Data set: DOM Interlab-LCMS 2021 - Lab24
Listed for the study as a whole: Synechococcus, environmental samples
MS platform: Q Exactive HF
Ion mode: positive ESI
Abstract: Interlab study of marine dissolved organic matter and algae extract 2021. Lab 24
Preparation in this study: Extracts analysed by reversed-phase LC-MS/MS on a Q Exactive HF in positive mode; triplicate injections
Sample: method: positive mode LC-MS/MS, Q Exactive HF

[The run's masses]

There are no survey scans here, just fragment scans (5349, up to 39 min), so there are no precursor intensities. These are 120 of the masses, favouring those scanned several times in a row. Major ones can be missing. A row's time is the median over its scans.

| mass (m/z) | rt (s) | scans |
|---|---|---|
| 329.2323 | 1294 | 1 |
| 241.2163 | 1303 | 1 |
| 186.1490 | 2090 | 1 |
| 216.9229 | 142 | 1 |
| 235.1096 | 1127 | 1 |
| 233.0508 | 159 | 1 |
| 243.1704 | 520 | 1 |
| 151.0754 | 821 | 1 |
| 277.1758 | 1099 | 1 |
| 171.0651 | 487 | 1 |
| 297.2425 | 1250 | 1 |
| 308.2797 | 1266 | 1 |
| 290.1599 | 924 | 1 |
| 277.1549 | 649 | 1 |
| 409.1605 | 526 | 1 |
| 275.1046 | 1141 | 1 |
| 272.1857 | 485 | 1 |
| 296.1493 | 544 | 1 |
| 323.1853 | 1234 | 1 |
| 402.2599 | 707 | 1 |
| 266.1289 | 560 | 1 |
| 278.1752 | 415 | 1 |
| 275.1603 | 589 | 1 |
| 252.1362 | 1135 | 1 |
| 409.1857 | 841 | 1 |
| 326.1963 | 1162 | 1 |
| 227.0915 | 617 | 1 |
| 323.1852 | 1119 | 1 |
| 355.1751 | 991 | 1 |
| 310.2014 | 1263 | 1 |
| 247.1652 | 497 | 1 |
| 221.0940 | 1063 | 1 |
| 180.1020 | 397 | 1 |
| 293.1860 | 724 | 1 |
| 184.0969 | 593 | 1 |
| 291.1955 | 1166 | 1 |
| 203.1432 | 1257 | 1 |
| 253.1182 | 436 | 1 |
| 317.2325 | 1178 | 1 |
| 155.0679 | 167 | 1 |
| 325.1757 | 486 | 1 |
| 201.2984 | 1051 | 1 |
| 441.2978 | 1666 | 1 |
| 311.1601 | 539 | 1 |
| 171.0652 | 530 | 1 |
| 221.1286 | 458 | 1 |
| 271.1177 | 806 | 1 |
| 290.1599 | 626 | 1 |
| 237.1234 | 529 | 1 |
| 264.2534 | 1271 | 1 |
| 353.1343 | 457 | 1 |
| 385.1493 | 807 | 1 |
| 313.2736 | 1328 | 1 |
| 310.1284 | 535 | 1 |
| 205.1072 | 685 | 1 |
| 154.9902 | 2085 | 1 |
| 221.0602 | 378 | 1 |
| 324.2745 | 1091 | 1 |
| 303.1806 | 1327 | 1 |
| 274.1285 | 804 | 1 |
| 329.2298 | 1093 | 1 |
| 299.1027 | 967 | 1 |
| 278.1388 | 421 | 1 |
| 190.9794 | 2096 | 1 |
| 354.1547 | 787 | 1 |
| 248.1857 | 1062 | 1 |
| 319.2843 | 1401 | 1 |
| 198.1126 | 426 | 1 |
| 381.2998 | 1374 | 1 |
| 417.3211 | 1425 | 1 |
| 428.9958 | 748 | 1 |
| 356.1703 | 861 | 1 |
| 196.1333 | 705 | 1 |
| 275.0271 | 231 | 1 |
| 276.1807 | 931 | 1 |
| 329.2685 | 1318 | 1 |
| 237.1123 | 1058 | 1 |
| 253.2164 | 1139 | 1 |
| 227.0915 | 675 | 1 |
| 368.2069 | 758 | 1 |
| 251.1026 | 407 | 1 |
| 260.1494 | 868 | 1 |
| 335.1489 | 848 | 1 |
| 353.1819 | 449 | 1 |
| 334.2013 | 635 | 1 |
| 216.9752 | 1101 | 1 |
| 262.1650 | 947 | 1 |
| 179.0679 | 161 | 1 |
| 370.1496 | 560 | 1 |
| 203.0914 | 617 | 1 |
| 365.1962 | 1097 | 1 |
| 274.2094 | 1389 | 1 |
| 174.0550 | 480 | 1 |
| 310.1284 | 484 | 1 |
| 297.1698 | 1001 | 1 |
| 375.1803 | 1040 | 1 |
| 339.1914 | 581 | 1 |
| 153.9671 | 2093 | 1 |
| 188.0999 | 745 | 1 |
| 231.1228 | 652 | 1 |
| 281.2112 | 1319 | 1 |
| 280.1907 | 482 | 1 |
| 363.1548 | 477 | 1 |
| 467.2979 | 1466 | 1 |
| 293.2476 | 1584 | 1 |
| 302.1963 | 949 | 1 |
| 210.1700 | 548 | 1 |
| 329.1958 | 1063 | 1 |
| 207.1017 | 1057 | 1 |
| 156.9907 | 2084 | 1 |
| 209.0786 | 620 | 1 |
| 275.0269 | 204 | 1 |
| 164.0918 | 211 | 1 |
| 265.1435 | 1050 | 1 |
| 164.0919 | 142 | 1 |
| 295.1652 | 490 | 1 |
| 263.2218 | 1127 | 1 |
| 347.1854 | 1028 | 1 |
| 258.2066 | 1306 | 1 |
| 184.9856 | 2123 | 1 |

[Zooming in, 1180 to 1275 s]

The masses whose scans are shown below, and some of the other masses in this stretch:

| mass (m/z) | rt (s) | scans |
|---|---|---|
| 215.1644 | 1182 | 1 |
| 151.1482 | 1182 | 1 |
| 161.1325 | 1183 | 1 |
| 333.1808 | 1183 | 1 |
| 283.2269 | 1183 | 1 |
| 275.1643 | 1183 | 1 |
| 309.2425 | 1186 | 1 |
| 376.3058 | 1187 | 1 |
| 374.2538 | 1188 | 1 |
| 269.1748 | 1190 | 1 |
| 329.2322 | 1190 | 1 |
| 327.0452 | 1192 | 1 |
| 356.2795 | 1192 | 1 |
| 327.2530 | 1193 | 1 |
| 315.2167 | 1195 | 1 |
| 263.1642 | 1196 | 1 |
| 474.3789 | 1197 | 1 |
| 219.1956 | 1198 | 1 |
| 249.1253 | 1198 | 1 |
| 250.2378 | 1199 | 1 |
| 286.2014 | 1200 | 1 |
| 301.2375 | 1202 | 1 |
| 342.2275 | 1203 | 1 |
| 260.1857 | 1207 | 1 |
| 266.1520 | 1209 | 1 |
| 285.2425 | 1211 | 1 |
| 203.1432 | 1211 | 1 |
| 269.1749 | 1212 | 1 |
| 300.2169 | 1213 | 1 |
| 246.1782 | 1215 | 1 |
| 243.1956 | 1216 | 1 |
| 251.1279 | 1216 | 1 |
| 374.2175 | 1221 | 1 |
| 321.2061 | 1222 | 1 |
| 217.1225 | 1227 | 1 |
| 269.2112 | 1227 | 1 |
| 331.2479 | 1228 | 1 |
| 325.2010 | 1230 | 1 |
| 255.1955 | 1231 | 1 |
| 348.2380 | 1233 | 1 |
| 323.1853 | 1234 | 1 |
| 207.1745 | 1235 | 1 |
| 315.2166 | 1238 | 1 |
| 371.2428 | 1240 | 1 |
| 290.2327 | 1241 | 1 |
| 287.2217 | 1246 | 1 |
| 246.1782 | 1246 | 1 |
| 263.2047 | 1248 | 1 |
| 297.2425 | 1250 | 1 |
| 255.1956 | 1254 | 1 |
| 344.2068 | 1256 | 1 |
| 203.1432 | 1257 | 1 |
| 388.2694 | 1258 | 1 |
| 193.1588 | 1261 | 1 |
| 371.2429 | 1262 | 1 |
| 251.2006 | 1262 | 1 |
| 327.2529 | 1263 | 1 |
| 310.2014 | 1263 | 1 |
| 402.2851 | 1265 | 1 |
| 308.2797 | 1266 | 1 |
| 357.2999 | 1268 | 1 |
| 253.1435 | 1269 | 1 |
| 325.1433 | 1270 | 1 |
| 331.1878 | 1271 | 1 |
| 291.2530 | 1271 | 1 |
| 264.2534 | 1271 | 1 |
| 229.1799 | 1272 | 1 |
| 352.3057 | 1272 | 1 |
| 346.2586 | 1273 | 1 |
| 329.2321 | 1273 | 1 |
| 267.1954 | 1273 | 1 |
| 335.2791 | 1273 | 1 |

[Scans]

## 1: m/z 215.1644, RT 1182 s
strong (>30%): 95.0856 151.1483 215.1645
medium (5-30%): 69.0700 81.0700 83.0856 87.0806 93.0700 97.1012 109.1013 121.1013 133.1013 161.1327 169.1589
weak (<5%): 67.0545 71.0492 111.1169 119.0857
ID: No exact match. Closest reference: Dodecanedioic acid, O=C(O)CCCCCCCCCCC(=O)O ([M+H-H2O]+ 213.1485), shifted by +2.0157 (+H2). That gives C12H23O3+. Probably two more hydrogens (a reduced form); the site is not known. The scaffold is a hypothesis.
Fragment ions:
- 67.0545: C5H7+
- 69.0700: C5H9+
- 71.0492: C4H7O+
- 81.0700: C6H9+
- 83.0856: C6H11+
- 87.0806: C5H11O+
- 93.0700: C7H9+
- 95.0856: C7H11+
- 97.1012: C7H13+
- 109.1013: C8H13+
- 111.1169: C8H15+
- 119.0857: C9H11+
- 121.1013: C9H13+
- 133.1013: C10H13+
- 151.1483: C11H19+ loss of CH2O2 + H2O
- 161.1327: C12H17+ loss of 3 H2O
- 169.1589: C11H21O+ loss of CH2O2
- 215.1645: precursor

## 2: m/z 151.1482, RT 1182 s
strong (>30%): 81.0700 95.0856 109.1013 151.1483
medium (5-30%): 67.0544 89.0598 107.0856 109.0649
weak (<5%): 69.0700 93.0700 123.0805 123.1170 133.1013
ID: Composition C11H19+; not identified further.
Fragment ions:
- 67.0544: C5H7+ loss of C6H12
- 69.0700: C5H9+ loss of C6H10
- 81.0700: C6H9+ loss of C5H10
- 93.0700: C7H9+ loss of C4H10
- 95.0856: C7H11+ loss of C4H8
- 107.0856: C8H11+ loss of C3H8
- 109.1013: C8H13+ loss of C3H6
- 123.1170: C9H15+ loss of C2H4
- 151.1483: precursor

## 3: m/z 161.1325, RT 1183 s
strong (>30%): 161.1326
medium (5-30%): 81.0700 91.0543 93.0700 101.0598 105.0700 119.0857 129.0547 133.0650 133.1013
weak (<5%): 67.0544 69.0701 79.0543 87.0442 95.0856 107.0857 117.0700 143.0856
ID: Composition C12H17+; not identified further.
Fragment ions:
- 67.0544: C5H7+ loss of C7H10
- 69.0701: C5H9+ loss of C7H8
- 79.0543: C6H7+ loss of C6H10
- 81.0700: C6H9+ loss of C6H8
- 91.0543: C7H7+ loss of C5H10
- 93.0700: C7H9+ loss of C5H8
- 95.0856: C7H11+ loss of C5H6
- 105.0700: C8H9+ loss of C4H8
- 107.0857: C8H11+ loss of C4H6
- 117.0700: C9H9+ loss of C3H8
- 119.0857: C9H11+ loss of C3H6
- 133.1013: C10H13+ loss of C2H4
- 161.1326: precursor

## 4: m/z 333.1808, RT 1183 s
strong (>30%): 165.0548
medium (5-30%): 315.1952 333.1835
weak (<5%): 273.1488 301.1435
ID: [M+H]+ of C18H24N2O4; probably Isoxaben, CCC(C)(CC)c1cc(NC(=O)c2c(OC)cccc2OC)on1 or a near isomer.
Fragment ions:
- 165.0548: C9H9O3+
- 273.1488: C17H21O3+ loss of CH4N2O
- 333.1835: precursor
Ranked candidates for C18H24N2O4 [M+H]+:
- Isoxaben, CCC(C)(CC)c1cc(NC(=O)c2c(OC)cccc2OC)on1, p=0.18
- none of these, p=0.82

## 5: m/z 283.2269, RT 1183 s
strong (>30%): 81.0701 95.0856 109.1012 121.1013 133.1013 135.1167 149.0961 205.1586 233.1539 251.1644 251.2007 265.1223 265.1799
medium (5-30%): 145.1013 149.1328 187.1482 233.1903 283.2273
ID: Composition C17H31O3+; not identified further.
Fragment ions:
- 81.0701: C6H9+
- 95.0856: C7H11+
- 109.1012: C8H13+
- 121.1013: C9H13+
- 133.1013: C10H13+
- 135.1167: C10H15+
- 145.1013: C11H13+
- 149.0961: C10H13O+
- 149.1328: C11H17+
- 187.1482: C14H19+
- 205.1586: C14H21O+
- 233.1903: C16H25O+
- 251.2007: C16H27O2+ loss of CH4O
- 283.2273: precursor

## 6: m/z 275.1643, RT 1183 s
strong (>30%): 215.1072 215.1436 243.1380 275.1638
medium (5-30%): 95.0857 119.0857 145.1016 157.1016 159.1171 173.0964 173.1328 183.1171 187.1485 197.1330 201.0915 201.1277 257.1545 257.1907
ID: Composition C17H23O3+; not identified further.
Fragment ions:
- 95.0857: C7H11+
- 119.0857: C9H11+
- 145.1016: C11H13+
- 157.1016: C12H13+
- 159.1171: C12H15+
- 173.0964: C12H13O+
- 173.1328: C13H17+
- 183.1171: C14H15+ loss of C3H8O3
- 187.1485: C14H19+ loss of C3H4O3
- 197.1330: C15H17+ loss of C2H6O3
- 201.0915: C13H13O2+ loss of C4H10O
- 201.1277: C14H17O+ loss of C3H6O2
- 215.1072: C14H15O2+ loss of C3H8O
- 215.1436: C15H19O+ loss of C2H4O2
- 243.1380: C16H19O2+ loss of CH4O
- 257.1545: C17H21O2+ loss of H2O
- 275.1638: precursor

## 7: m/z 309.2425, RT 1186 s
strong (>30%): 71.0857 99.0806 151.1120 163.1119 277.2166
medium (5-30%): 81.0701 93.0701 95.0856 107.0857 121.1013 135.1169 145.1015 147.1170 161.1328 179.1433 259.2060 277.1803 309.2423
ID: Composition C19H33O3+; not identified further. Likely class: Fatty Acyls.
Fragment ions:
- 71.0857: C5H11+
- 81.0701: C6H9+
- 93.0701: C7H9+
- 95.0856: C7H11+
- 99.0806: C6H11O+
- 107.0857: C8H11+
- 121.1013: C9H13+
- 135.1169: C10H15+
- 145.1015: C11H13+
- 147.1170: C11H15+
- 151.1120: C10H15O+
- 161.1328: C12H17+
- 163.1119: C11H15O+
- 179.1433: C12H19O+
- 259.2060: C18H27O+
- 277.2166: C18H29O2+ loss of CH4O
- 309.2423: precursor

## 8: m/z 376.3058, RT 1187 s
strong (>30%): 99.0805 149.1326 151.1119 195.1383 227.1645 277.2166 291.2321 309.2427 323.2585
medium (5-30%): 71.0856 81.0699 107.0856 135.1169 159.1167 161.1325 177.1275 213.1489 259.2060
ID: C20H42NO5+; most likely C20H38O5 as [M+NH4]+. No structure assigned.
Fragment ions:
- 71.0856: C5H11+
- 81.0699: C6H9+
- 99.0805: C6H11O+
- 107.0856: C8H11+
- 135.1169: C10H15+
- 149.1326: C11H17+
- 151.1119: C10H15O+
- 159.1167: C12H15+
- 161.1325: C12H17+
- 177.1275: C12H17O+
- 195.1383: C12H19O2+
- 259.2060: C18H27O+
- 277.2166: C18H29O2+
- 291.2321: C19H31O2+
- 309.2427: C19H33O3+
- 323.2585: C20H35O3+ loss of 2 H2O + NH3

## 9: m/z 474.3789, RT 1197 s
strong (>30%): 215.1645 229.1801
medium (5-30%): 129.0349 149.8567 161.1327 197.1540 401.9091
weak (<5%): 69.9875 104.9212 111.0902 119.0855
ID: Ion formula probably C26H52NO6+. This ion alone may not settle the call.
Fragment ions:
- 119.0855: C9H11+
- 161.1327: C12H17+
- 197.1540: C12H21O2+
- 215.1645: C12H23O3+
- 229.1801: C13H25O3+

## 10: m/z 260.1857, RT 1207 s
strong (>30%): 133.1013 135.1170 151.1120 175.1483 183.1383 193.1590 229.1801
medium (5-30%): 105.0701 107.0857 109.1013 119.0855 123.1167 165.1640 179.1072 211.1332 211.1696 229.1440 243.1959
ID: Composition C13H26NO4+; not identified further.
Fragment ions:
- 105.0701: C8H9+
- 107.0857: C8H11+
- 109.1013: C8H13+
- 119.0855: C9H11+
- 123.1167: C9H15+
- 133.1013: C10H13+
- 135.1170: C10H15+
- 151.1120: C10H15O+
- 165.1640: C12H21+ loss of CH5NO4
- 179.1072: C11H15O2+
- 183.1383: C11H19O2+ loss of C2H7NO2
- 211.1332: C12H19O3+
- 229.1440: C12H21O4+ loss of CH5N

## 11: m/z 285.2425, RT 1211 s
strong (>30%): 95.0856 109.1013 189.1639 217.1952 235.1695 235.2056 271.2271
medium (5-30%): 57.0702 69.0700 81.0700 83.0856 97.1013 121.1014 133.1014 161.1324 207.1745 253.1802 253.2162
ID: Composition C17H33O3+; not identified further.
Fragment ions:
- 57.0702: C4H9+
- 69.0700: C5H9+
- 81.0700: C6H9+
- 83.0856: C6H11+
- 95.0856: C7H11+
- 97.1013: C7H13+
- 109.1013: C8H13+
- 121.1014: C9H13+
- 133.1014: C10H13+
- 189.1639: C14H21+
- 207.1745: C14H23O+
- 217.1952: C16H25+
- 235.2056: C16H27O+
- 253.2162: C16H29O2+ loss of CH4O
- 271.2271: C16H31O3+ loss of CH2

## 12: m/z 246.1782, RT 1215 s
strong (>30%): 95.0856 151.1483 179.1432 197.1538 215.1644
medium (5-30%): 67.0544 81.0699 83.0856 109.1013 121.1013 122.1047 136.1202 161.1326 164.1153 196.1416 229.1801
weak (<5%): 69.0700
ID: Ion formula probably C13H25O4+. The selected precursor is its M+1 isotope peak.

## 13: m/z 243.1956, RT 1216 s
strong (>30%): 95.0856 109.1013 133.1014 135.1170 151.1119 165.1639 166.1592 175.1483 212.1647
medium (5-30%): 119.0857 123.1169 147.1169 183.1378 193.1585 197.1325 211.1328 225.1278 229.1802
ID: C14H27O3+; most likely C14H26O3 as [M+H]+. No structure assigned.
Fragment ions:
- 95.0856: C7H11+
- 109.1013: C8H13+
- 119.0857: C9H11+
- 123.1169: C9H15+
- 133.1014: C10H13+
- 147.1169: C11H15+
- 165.1639: C12H21+ loss of C2H6O3
- 175.1483: C13H19+
- 183.1378: C11H19O2+ loss of C3H8O
- 193.1585: C13H21O+
- 229.1802: C13H25O3+ loss of CH2

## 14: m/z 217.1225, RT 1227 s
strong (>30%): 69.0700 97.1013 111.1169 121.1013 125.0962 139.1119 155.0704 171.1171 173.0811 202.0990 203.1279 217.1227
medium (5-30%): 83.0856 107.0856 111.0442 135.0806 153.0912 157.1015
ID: Composition C14H17O2+; not identified further.
Fragment ions:
- 69.0700: C5H9+
- 83.0856: C6H11+
- 97.1013: C7H13+
- 107.0856: C8H11+
- 111.0442: C6H7O2+
- 121.1013: C9H13+ loss of C5H4O2
- 125.0962: C8H13O+ loss of C6H4O
- 135.0806: C9H11O+ loss of C5H6O
- 153.0912: C9H13O2+ loss of C5H4
- 157.1015: C12H13+ loss of C2H4O2
- 171.1171: C13H15+ loss of CH2O2
- 202.0990: C13H14O2+•
- 217.1227: precursor

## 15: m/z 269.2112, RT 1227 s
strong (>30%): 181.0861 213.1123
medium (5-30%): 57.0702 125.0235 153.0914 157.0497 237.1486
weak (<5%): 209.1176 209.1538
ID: Composition C16H29O3+; not identified further. This scan alone may not settle the call. Much of the strong signal is not assigned to this ion.

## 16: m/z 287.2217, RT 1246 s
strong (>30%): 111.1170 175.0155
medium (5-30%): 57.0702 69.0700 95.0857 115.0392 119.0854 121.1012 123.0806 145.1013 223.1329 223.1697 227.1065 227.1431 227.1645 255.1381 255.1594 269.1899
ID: C16H31O4+; most likely C16H30O4 as [M+H]+. No structure assigned.
Fragment ions:
- 57.0702: C4H9+
- 69.0700: C5H9+
- 95.0857: C7H11+
- 111.1170: C8H15+
- 115.0392: C5H7O3+
- 119.0854: C9H11+
- 121.1012: C9H13+
- 123.0806: C8H11O+
- 145.1013: C11H13+
- 223.1697: C14H23O2+
- 227.1645: C13H23O3+ loss of C3H8O

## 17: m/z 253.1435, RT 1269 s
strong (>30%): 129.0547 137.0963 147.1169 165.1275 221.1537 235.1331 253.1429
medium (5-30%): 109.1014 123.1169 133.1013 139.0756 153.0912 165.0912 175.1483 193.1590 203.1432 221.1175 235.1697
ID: Composition C14H21O4+; not identified further.
Fragment ions:
- 109.1014: C8H13+
- 123.1169: C9H15+
- 129.0547: C6H9O3+
- 133.1013: C10H13+
- 137.0963: C9H13O+
- 139.0756: C8H11O2+
- 147.1169: C11H15+
- 153.0912: C9H13O2+
- 165.0912: C10H13O2+ loss of C4H8O2
- 165.1275: C11H17O+ loss of C3H4O3
- 175.1483: C13H19+ loss of CH2O4
- 221.1175: C13H17O3+ loss of CH4O
- 235.1331: C14H19O3+ loss of H2O
- 253.1429: precursor

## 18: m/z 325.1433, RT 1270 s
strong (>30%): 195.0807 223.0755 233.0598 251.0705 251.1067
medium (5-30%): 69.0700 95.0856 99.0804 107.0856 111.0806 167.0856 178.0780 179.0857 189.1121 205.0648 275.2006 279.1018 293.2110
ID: C20H21O4+; most likely C20H20O4 as [M+H]+. No structure assigned.
Fragment ions:
- 69.0700: C5H9+
- 95.0856: C7H11+
- 99.0804: C6H11O+
- 107.0856: C8H11+
- 111.0806: C7H11O+
- 167.0856: C13H11+
- 179.0857: C14H11+
- 195.0807: C14H11O+
- 205.0648: C15H9O+
- 223.0755: C15H11O2+
- 251.0705: C16H11O3+ loss of C4H10O
- 251.1067: C17H15O2+ loss of C3H6O2
- 279.1018: C18H15O3+ loss of C2H6O

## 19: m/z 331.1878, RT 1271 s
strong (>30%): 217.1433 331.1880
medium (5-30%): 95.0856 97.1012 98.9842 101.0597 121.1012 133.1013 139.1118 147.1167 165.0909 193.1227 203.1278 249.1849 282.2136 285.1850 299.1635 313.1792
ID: Composition C18H28NaO4+; not identified further. This ion alone may not settle the call.
Fragment ions:
- 95.0856: C7H11+
- 97.1012: C7H13+
- 101.0597: C5H9O2+
- 121.1012: C9H13+
- 133.1013: C10H13+
- 139.1118: C9H15O+
- 147.1167: C11H15+
- 165.0909: C10H13O2+
- 193.1227: C12H17O2+
- 203.1278: C10H19O4+
- 217.1433: C11H21O4+
- 249.1849: C16H25O2+ loss of C2H3NaO2
- 331.1880: precursor

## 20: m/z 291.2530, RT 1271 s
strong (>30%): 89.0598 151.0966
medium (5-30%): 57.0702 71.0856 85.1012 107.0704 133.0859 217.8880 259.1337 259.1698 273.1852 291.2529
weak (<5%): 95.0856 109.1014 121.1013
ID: C16H35O4+; most likely C16H34O4 as [M+H]+. No structure assigned. Likely class: Organooxygen compounds.
Fragment ions:
- 57.0702: C4H9+
- 71.0856: C5H11+
- 85.1012: C6H13+
- 95.0856: C7H11+
- 107.0704: C4H11O3+
- 109.1014: C8H13+
- 121.1013: C9H13+
- 151.0966: C6H15O4+
- 291.2529: precursor

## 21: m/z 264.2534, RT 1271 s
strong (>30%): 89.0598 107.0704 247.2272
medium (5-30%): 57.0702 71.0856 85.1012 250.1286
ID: C14H34NO3+; most likely C14H30O3 as [M+NH4]+. No structure assigned.
Fragment ions:
- 57.0702: C4H9+
- 71.0856: C5H11+
- 85.1012: C6H13+
- 107.0704: C4H11O3+
- 247.2272: C14H31O3+ loss of NH3
Ranked candidates for C14H30O3 [M+NH4]+:
- 2-(2-decoxyethoxy)ethanol, CCCCCCCCCCOCCOCCO, p=0.42
- 2-[2-(8-methylnonoxy)ethoxy]ethanol, CC(C)CCCCCCCOCCOCCO, p=0.05
- 2-[2-(3-methylnonoxy)ethoxy]ethanol, CCCCCCC(C)CCOCCOCCO, p=0.04
- 2-[2-(7-methylnonoxy)ethoxy]ethanol, CCC(C)CCCCCCOCCOCCO, p=0.03
- none of these, p=0.46

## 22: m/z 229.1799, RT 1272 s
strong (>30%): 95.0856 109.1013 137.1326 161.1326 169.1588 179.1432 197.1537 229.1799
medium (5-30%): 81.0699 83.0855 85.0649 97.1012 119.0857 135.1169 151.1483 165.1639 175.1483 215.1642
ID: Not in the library, but it fragments like Methyl jasmonate (CCC=CCC1C(=O)CCC1CC(=O)OC) offset by +4.0313 = +H4. Ion C13H25O3+, neutral C13H24O3. The scaffold is a hypothesis.
Fragment ions:
- 81.0699: C6H9+
- 83.0855: C6H11+
- 85.0649: C5H9O+
- 95.0856: C7H11+
- 97.1012: C7H13+
- 109.1013: C8H13+
- 119.0857: C9H11+
- 135.1169: C10H15+
- 137.1326: C10H17+ loss of C3H8O3
- 151.1483: C11H19+ loss of C2H6O3
- 161.1326: C12H17+
- 165.1639: C12H21+ loss of CH2O2 + H2O
- 169.1588: C11H21O+ loss of C2H4O2
- 179.1432: C12H19O+
- 197.1537: C12H21O2+ loss of CH4O
- 229.1799: precursor

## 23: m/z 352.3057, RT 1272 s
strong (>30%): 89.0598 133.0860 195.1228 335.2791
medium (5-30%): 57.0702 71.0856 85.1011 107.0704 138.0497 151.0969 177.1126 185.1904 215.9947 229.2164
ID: C18H42NO5+; most likely C18H38O5 as [M+NH4]+. No structure assigned. Likely class: Organooxygen compounds.
Fragment ions:
- 57.0702: C4H9+
- 71.0856: C5H11+
- 85.1011: C6H13+
- 107.0704: C4H11O3+
- 151.0969: C6H15O4+
- 185.1904: C12H25O+
- 195.1228: C8H19O5+
- 335.2791: C18H39O5+ loss of NH3
Ranked candidates for C18H38O5 [M+NH4]+:
- 2-[2-[2-(2-decoxyethoxy)ethoxy]ethoxy]ethanol, CCCCCCCCCCOCCOCCOCCOCCO, p=0.37
- 2-[2-[2-[2-(8-methylnonoxy)ethoxy]ethoxy]ethoxy]ethanol, CC(C)CCCCCCCOCCOCCOCCOCCO, p=0.05
- none of these, p=0.58

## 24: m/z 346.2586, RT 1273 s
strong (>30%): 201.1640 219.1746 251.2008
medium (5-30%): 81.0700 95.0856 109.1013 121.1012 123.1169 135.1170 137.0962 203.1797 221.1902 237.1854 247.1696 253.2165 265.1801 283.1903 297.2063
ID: Composition C18H36NO5+; not identified further.
Fragment ions:
- 81.0700: C6H9+
- 95.0856: C7H11+
- 109.1013: C8H13+
- 121.1012: C9H13+
- 123.1169: C9H15+
- 135.1170: C10H15+
- 137.0962: C9H13O+
- 201.1640: C15H21+
- 203.1797: C15H23+
- 219.1746: C15H23O+
- 221.1902: C15H25O+
- 237.1854: C15H25O2+
- 247.1696: C16H23O2+
- 251.2008: C16H27O2+
- 253.2165: C16H29O2+ loss of C2H7NO3
- 265.1801: C16H25O3+
- 283.1903: C16H27O4+
- 297.2063: C17H29O4+

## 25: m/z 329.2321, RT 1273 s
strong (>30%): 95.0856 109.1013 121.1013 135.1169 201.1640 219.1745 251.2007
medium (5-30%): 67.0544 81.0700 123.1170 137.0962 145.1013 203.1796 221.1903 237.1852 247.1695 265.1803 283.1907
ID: C18H33O5+; most likely C18H32O5 as [M+H]+. No structure assigned.
Fragment ions:
- 67.0544: C5H7+
- 81.0700: C6H9+
- 95.0856: C7H11+
- 109.1013: C8H13+
- 121.1013: C9H13+
- 123.1170: C9H15+
- 135.1169: C10H15+
- 137.0962: C9H13O+
- 145.1013: C11H13+
- 201.1640: C15H21+
- 203.1796: C15H23+
- 219.1745: C15H23O+
- 221.1903: C15H25O+
- 237.1852: C15H25O2+ loss of C3H8O3
- 247.1695: C16H23O2+
- 251.2007: C16H27O2+ loss of C2H6O3
- 265.1803: C16H25O3+
- 283.1907: C16H27O4+ loss of C2H6O

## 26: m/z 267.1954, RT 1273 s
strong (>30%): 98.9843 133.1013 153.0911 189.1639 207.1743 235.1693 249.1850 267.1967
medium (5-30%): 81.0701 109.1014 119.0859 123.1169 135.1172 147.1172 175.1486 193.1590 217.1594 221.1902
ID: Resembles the [M+H]+ spectrum of Methyl jasmonate (CCC=CCC1C(=O)CCC1CC(=O)OC, m/z 225.1485); the precursor differs by +C3H6. Likely C16H26O3, observed as [M+H]+. The link is tentative.
Fragment ions:
- 81.0701: C6H9+
- 109.1014: C8H13+
- 119.0859: C9H11+
- 123.1169: C9H15+
- 133.1013: C10H13+
- 135.1172: C10H15+
- 147.1172: C11H15+
- 175.1486: C13H19+ loss of C3H8O3
- 189.1639: C14H21+ loss of C2H6O3
- 193.1590: C13H21O+ loss of C3H6O2
- 207.1743: C14H23O+ loss of C2H4O2
- 217.1594: C15H21O+
- 235.1693: C15H23O2+ loss of CH4O
- 249.1850: C16H25O2+ loss of H2O
- 267.1967: precursor

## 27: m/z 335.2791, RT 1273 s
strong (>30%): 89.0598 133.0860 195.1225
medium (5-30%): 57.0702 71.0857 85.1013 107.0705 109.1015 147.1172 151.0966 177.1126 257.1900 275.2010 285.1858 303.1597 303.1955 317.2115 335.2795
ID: Elutes with scan 23, and together they fit one molecule, C18H38O5, as [M+NH4]+ there and [M+H]+ here. [M+H]+ of C18H38O5; a weak lead is 2-[2-[2-(2-decoxyethoxy)ethoxy]ethoxy]ethanol, CCCCCCCCCCOCCOCCOCCOCCO or something close to it. Likely class: Organooxygen compounds.
Fragment ions:
- 57.0702: C4H9+
- 71.0857: C5H11+
- 85.1013: C6H13+
- 107.0705: C4H11O3+
- 109.1015: C8H13+
- 147.1172: C11H15+
- 151.0966: C6H15O4+
- 195.1225: C8H19O5+
- 335.2795: precursor

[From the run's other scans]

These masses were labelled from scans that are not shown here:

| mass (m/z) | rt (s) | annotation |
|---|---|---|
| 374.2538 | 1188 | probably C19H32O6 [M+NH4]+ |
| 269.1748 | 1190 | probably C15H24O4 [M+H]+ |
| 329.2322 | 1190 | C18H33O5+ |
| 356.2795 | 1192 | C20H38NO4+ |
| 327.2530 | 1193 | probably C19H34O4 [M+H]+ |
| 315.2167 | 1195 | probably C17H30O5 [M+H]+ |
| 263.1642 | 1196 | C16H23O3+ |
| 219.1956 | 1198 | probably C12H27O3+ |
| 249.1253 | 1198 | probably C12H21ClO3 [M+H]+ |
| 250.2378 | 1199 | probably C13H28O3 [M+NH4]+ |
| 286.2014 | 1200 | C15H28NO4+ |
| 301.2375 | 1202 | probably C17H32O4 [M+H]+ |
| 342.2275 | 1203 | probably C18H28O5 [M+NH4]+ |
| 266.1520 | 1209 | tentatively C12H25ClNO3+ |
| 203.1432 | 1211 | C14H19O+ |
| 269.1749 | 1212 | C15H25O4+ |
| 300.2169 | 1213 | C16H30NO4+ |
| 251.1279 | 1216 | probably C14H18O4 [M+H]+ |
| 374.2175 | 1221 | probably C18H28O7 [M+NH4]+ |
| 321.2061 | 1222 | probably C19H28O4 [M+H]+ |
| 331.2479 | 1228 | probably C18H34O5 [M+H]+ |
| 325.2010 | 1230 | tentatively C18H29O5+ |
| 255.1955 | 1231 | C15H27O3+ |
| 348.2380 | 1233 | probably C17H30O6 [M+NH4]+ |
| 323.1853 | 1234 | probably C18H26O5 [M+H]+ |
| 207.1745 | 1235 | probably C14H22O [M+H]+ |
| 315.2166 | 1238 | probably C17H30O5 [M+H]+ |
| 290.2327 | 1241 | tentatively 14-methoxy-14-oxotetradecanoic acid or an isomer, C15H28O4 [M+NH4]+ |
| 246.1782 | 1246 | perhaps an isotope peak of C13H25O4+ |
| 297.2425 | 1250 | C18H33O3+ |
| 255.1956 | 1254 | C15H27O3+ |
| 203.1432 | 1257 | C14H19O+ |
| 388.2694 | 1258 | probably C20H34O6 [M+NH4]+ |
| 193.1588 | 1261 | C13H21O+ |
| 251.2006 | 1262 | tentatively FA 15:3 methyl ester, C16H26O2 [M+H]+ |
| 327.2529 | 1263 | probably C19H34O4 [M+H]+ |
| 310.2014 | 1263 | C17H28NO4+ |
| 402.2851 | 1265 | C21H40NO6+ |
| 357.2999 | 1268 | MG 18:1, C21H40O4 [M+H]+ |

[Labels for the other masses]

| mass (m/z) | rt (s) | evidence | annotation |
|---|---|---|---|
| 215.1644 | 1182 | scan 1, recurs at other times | C12H23O3+ (perhaps background, or a peak's tail) |
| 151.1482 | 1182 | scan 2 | C11H19+ |
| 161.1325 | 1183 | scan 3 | C12H17+ |
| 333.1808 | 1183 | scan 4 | likely Isoxaben or an isomer, C18H24N2O4 [M+H]+ |
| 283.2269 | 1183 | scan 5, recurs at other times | C17H31O3+ (perhaps background, or a peak's tail) |
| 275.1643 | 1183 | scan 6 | C17H23O3+ |
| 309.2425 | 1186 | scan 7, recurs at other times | C19H33O3+ (perhaps background, or a peak's tail) |
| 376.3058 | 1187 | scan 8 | probably C20H38O5 [M+NH4]+ |
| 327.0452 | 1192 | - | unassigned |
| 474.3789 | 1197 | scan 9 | tentatively C26H52NO6+ |
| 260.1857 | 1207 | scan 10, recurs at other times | C13H26NO4+ (perhaps background, or a peak's tail) |
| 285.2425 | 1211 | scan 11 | C17H33O3+ |
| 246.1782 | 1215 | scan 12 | perhaps an isotope peak of C13H25O4+ |
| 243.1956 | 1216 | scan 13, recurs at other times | probably C14H26O3 [M+H]+ (perhaps background, or a peak's tail) |
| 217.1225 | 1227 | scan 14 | C14H17O2+ |
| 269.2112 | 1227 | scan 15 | probably C16H29O3+ (the spectrum may be mixed) |
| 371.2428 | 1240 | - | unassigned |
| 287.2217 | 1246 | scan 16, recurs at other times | probably C16H30O4 [M+H]+ (perhaps background, or a peak's tail) |
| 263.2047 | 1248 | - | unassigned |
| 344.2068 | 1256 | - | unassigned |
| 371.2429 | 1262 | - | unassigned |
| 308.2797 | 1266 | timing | probably [M+NH4]+ of the molecule that gives 291.2530 (C16H34O4) |
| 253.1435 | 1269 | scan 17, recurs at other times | C14H21O4+ (perhaps background, or a peak's tail) |
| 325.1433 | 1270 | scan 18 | probably C20H20O4 [M+H]+ |
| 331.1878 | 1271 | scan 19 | probably C18H28NaO4+ |
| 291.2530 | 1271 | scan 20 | probably C16H34O4 [M+H]+ |
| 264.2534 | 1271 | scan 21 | probably C14H30O3 [M+NH4]+ |
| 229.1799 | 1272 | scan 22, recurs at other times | C13H25O3+ (perhaps background, or a peak's tail) |
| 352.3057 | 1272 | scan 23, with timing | probably [M+NH4]+ of the molecule that gives 335.2791 (C18H38O5), usually a lab contaminant |
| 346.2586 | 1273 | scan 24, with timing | probably [M+NH4]+ of the molecule that gives 329.2321 (C18H32O5) |
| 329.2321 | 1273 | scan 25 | probably C18H32O5 [M+H]+ |
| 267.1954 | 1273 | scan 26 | probably C16H26O3 [M+H]+ |
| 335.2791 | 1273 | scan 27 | tentatively 2-[2-[2-(2-decoxyethoxy)ethoxy]ethoxy]ethanol or an isomer, C18H38O5 [M+H]+, usually a lab contaminant |

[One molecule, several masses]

- At 1271 s, 2 masses probably come from one molecule, C16H34O4: 291.2530 [M+H]+ and 308.2797 [M+NH4]+.
- At 1273 s, 2 masses probably come from one molecule, C18H32O5: 329.2321 [M+H]+ and 346.2586 [M+NH4]+.
- At 1273 s, 2 masses probably come from one molecule, tentatively 2-[2-[2-(2-decoxyethoxy)ethoxy]ethoxy]ethanol or an isomer (C18H38O5), usually a lab contaminant: 335.2791 [M+H]+ and 352.3057 [M+NH4]+.